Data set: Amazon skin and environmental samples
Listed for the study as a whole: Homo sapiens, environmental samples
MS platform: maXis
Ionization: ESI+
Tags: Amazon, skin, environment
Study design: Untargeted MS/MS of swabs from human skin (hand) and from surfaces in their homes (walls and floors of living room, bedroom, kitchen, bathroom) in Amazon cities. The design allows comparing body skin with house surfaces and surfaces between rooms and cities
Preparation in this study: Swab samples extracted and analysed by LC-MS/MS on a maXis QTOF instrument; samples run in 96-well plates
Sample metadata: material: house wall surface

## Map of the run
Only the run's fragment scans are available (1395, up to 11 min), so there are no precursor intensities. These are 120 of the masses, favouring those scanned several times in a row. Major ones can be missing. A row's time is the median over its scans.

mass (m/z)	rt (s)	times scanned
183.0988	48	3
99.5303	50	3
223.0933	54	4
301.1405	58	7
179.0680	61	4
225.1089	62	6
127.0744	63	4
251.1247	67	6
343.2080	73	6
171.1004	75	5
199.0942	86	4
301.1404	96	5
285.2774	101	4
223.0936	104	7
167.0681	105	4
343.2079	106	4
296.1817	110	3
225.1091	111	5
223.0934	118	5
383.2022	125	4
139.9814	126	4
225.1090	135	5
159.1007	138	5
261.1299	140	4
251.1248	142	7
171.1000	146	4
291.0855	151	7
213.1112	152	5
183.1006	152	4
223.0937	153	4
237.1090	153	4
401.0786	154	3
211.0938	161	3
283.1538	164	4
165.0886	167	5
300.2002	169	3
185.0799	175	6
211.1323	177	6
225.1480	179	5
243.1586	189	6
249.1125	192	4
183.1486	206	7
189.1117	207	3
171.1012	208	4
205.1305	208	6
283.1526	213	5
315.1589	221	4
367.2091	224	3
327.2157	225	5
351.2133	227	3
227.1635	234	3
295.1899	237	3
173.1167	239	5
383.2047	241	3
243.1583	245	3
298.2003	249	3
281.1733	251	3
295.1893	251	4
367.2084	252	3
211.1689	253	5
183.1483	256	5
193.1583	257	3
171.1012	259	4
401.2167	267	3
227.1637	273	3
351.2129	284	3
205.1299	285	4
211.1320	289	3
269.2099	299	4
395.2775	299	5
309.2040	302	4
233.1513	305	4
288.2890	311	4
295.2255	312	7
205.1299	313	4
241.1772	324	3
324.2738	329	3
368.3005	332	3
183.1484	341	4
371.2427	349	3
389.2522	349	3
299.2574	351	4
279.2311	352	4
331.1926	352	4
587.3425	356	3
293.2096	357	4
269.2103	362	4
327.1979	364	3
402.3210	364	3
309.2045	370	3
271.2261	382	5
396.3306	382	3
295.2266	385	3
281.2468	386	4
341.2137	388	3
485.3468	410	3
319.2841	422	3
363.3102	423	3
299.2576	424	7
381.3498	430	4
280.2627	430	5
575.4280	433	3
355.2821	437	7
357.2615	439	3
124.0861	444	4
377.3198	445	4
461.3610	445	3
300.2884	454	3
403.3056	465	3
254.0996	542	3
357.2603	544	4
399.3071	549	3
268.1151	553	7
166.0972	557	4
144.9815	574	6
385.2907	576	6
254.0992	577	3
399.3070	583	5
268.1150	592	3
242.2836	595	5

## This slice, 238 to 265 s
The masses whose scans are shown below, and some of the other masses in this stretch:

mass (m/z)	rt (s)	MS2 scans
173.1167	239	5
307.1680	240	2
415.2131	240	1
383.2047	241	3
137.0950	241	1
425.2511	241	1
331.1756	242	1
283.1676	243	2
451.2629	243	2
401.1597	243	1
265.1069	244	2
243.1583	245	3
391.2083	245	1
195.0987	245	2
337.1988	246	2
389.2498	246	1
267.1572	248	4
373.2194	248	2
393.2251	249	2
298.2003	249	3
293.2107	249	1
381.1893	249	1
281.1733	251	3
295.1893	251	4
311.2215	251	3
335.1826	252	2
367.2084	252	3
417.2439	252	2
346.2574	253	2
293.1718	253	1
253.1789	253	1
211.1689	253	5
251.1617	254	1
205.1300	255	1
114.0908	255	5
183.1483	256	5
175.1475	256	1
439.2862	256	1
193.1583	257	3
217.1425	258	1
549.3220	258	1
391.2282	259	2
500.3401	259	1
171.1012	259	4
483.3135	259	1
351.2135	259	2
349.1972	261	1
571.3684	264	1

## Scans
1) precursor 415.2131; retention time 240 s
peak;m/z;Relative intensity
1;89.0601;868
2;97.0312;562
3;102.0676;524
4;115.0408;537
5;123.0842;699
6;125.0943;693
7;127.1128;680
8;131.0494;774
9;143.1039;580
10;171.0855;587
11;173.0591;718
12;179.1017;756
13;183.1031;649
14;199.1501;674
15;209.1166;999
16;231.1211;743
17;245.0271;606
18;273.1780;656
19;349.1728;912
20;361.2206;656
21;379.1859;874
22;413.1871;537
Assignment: Ion formula probably C24H31O6+. A better scan would help confirm this. Much of the strong signal is not assigned to this ion.

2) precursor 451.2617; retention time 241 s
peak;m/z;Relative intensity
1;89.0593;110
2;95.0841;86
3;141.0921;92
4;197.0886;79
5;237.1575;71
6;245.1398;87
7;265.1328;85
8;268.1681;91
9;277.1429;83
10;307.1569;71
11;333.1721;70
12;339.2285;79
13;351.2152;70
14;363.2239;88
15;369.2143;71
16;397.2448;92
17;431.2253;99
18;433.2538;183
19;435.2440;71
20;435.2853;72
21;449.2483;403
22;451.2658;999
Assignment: Small ions: 89.0593 C4H9O2+.

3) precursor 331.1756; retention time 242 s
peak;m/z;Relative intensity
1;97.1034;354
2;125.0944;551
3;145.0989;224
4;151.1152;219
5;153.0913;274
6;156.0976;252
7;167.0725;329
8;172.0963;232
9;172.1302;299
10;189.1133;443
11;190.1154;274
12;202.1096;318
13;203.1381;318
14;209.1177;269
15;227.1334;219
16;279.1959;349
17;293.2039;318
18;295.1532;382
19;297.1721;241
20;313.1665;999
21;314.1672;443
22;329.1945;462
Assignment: Mass differences fit 2 H2O to 295.1532.

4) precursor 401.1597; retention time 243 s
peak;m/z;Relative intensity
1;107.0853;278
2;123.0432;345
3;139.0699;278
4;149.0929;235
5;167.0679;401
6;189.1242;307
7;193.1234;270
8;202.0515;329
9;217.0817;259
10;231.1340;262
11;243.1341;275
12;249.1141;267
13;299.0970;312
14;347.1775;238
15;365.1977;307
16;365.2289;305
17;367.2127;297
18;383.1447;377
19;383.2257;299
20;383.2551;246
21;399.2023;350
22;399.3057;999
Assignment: Ion formula probably C22H25O7+. A better scan would help confirm this. Much of the strong signal is not assigned to this ion.

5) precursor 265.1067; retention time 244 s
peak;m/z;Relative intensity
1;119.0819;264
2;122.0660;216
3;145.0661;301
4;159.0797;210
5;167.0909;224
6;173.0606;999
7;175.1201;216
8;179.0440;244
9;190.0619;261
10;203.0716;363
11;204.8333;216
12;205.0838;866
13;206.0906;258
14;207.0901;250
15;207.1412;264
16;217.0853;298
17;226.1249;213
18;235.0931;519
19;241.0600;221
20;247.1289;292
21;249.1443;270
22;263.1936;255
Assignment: Ion formula probably C14H17O5+. Much of the strong signal is not assigned to this ion.

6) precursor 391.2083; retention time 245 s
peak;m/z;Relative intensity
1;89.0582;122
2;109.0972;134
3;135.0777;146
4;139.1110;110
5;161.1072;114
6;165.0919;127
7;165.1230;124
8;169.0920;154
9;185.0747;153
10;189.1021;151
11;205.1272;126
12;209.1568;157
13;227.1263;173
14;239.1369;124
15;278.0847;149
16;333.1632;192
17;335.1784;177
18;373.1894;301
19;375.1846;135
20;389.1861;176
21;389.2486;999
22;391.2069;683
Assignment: Small ions: 165.1230 C6H17N2O3+, 165.0919 C10H13O2+, 161.1072 C10H13N2+.

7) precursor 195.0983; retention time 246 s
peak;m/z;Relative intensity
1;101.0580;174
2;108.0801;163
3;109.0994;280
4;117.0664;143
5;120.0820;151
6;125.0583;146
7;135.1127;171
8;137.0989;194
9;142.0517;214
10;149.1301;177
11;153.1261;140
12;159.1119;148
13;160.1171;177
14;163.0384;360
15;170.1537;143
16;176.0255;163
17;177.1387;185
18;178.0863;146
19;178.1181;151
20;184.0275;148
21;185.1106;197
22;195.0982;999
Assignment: Small ions: 135.1127 C5H15N2O2+.

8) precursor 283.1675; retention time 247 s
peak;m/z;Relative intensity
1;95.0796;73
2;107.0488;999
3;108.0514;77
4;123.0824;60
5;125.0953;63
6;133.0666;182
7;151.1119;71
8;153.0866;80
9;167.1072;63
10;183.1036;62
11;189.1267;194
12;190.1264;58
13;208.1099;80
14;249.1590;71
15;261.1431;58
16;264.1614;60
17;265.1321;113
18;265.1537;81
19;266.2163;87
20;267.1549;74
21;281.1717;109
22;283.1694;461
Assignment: Ion formula probably C17H24NaO2+.
Fragment ions:
- 107.0488 = C7H7O+ loss of C10H17NaO
- 125.0953 = C8H13O+ loss of C9H11NaO
- 151.1119 = C10H15O+ loss of C7H9NaO
- 167.1072 = C10H15O2+ loss of C7H9Na
- 189.1267 = C13H17O+ loss of C4H7NaO
- 283.1694 = C17H24NaO2+ precursor

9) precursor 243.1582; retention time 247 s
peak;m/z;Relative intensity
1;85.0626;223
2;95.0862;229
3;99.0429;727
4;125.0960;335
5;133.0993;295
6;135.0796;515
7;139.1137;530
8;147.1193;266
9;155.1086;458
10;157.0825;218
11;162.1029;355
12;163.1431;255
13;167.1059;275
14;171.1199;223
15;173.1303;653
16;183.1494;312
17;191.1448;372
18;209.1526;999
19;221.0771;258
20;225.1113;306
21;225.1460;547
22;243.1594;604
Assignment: Ion formula probably C13H23O4+. A better scan would help confirm this. Much of the strong signal is not assigned to this ion.

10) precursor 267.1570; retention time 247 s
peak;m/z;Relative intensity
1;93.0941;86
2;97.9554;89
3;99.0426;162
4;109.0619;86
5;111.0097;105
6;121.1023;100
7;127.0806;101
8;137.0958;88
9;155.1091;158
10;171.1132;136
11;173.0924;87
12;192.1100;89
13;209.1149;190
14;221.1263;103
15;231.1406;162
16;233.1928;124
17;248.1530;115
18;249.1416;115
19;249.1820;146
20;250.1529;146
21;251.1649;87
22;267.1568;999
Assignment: Ion formula probably C13H24NaO4+. A better scan would help confirm this.

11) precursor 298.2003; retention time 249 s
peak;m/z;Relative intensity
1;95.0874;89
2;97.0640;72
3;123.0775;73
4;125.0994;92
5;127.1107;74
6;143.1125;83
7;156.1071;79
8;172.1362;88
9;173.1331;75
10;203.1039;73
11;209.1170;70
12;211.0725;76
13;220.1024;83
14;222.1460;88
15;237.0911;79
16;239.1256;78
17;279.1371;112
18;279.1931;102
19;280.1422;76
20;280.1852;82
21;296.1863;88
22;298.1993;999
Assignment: Ion formula probably C16H28NO4+. A better scan would help confirm this.

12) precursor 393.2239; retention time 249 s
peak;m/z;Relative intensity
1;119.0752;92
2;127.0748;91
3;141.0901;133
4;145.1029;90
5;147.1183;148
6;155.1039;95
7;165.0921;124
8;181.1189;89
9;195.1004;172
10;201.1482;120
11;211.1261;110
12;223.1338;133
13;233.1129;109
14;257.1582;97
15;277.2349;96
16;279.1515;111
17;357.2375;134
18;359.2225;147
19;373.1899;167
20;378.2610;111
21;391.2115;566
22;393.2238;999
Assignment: Ion formula probably C20H34NaO6+. A better scan would help confirm this.

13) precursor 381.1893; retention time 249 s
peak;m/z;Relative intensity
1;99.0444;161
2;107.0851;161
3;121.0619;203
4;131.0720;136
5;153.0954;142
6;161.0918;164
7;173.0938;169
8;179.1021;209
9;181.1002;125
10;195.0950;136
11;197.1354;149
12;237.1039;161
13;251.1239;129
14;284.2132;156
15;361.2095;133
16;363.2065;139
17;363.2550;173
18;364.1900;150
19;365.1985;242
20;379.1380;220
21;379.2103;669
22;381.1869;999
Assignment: Small ions: 161.0918 C6H13N2O3+, 107.0851 C8H11+, 99.0444 C5H7O2+.

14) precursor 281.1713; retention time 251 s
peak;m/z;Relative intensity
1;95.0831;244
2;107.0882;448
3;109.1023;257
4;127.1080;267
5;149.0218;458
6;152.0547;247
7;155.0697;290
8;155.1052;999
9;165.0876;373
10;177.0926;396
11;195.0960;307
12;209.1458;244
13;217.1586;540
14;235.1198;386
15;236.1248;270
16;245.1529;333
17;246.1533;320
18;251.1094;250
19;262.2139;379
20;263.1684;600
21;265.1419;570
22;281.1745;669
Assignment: Not annotated.

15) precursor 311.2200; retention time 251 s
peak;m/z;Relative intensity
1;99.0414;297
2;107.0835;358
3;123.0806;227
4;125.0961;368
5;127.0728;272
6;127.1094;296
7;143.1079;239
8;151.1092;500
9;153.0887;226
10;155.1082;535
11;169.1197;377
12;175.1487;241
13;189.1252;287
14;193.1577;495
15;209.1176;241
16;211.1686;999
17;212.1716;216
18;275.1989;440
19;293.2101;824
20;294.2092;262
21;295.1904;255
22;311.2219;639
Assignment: Ion formula probably C18H31O4+. A better scan would help confirm this.

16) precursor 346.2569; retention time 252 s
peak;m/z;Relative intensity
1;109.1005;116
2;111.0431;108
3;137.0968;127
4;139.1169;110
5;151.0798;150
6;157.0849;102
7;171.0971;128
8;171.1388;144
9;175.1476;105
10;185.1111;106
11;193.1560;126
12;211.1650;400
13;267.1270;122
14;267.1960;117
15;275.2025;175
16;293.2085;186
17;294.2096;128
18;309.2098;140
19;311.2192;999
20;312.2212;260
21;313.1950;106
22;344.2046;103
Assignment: Ion formula probably C18H36NO5+. A better scan would help confirm this.

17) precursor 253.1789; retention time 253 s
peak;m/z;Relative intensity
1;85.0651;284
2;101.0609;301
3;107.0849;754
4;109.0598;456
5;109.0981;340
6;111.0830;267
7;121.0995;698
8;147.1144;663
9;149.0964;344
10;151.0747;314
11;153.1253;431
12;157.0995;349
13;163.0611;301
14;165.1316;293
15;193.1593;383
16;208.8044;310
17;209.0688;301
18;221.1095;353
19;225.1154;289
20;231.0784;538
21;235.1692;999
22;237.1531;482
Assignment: Ion formula probably C15H25O3+. Much of the strong signal is not assigned to this ion.

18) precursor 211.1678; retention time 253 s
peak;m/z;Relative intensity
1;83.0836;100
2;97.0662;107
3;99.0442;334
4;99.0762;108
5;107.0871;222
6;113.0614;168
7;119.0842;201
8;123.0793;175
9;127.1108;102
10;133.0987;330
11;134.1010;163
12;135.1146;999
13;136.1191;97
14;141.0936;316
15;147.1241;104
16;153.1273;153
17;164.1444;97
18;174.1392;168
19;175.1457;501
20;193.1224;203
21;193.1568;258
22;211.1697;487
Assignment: Mass differences fit H2O to 193.1568, 2 H2O to 175.1457. Small ions: 164.1444 C11H18N+.

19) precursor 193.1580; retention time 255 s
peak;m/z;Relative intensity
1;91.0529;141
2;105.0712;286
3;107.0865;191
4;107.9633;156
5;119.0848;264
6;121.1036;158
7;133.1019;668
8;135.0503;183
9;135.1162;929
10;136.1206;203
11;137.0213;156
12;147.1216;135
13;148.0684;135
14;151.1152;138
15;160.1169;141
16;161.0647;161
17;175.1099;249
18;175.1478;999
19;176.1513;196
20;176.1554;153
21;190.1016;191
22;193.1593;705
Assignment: Ion formula C13H21O+; adduct and structure open.

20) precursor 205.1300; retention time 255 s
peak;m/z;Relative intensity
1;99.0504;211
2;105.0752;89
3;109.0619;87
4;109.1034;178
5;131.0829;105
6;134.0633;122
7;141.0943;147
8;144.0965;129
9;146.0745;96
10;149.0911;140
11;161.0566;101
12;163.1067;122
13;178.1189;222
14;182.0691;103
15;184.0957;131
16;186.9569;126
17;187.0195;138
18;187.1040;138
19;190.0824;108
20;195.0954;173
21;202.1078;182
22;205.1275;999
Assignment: Mass differences fit HCN to 178.1189. Small ions: 163.1067 C6H15N2O3+, 149.0911 C5H13N2O3+.

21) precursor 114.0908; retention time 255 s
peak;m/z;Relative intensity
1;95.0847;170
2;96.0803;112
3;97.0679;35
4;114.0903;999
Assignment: Ion formula probably C6H12NO+. A better scan would help confirm this.

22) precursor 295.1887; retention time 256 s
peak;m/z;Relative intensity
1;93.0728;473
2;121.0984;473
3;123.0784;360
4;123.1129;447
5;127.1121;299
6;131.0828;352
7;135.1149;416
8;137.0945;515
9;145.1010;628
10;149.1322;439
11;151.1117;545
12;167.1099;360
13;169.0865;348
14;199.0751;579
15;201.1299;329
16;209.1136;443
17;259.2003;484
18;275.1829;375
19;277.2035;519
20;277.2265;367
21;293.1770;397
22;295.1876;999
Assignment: Ion formula probably C15H28NaO4+. Much of the strong signal is not assigned to this ion.

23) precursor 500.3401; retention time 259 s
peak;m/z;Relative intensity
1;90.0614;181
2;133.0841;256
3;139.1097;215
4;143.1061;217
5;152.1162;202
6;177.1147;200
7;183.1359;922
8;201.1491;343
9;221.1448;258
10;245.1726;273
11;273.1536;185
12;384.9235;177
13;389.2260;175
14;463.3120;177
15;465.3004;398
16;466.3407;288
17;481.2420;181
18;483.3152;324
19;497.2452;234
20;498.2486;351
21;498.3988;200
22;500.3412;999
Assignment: Mass differences fit NH3 to 483.3152, H2O + NH3 to 465.3004.

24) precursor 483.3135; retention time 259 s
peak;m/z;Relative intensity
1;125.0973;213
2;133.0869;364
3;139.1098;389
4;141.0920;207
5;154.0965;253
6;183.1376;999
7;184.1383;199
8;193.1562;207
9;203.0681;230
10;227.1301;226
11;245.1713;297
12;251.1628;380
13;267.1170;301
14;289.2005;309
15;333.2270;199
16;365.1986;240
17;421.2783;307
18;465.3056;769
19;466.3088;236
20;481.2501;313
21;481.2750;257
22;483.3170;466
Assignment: Small ions: 141.0920 C8H13O2+, 133.0869 C6H13O3+.

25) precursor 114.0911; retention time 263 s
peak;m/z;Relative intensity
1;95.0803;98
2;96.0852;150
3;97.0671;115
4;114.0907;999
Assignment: Ion formula C6H12NO+; adduct and structure open.

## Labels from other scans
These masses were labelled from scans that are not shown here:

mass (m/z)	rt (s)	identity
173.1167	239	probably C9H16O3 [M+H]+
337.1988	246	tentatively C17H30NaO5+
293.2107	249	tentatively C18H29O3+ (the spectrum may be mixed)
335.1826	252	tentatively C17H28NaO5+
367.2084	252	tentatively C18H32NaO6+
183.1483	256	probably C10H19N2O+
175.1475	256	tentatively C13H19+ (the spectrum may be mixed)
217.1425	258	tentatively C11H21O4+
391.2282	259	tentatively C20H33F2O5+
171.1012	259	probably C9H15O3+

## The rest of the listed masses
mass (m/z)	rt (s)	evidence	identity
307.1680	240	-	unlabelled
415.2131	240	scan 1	tentatively C24H31O6+ (the spectrum may be mixed)
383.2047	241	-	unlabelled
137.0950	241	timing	probably [M+H-2H2O]+ of the molecule that gives 173.1167 (C9H16O3)
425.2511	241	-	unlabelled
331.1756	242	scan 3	unlabelled
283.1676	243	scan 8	tentatively C17H24NaO2+
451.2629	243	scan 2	unlabelled
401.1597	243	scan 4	tentatively C22H25O7+ (the spectrum may be mixed)
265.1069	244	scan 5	tentatively C14H17O5+ (the spectrum may be mixed)
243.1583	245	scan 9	tentatively C13H23O4+ (the spectrum may be mixed)
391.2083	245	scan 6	unlabelled
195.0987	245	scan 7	unlabelled
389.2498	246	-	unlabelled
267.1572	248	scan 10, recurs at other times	tentatively C13H24NaO4+ (perhaps background, or a peak's tail)
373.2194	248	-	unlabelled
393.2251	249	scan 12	tentatively C20H34NaO6+
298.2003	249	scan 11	tentatively C16H28NO4+
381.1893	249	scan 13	unlabelled
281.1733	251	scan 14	unlabelled
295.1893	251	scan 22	tentatively C15H28NaO4+ (the spectrum may be mixed)
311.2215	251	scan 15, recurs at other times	tentatively C18H31O4+ (perhaps background, or a peak's tail)
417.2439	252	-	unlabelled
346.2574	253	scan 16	tentatively C18H36NO5+
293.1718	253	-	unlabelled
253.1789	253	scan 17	tentatively C15H25O3+ (the spectrum may be mixed)
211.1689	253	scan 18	unlabelled
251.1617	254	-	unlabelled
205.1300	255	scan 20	unlabelled
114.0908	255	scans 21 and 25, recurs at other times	tentatively C6H12NO+ (perhaps background, or a peak's tail)
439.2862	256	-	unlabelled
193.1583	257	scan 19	probably C13H21O+
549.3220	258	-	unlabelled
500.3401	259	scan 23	unlabelled
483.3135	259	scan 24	unlabelled
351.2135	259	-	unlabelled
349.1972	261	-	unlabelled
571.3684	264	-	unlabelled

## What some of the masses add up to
- At 239 s, 2 masses probably come from one molecule, C9H16O3: 173.1167 [M+H]+ and 137.0950 [M+H-2H2O]+.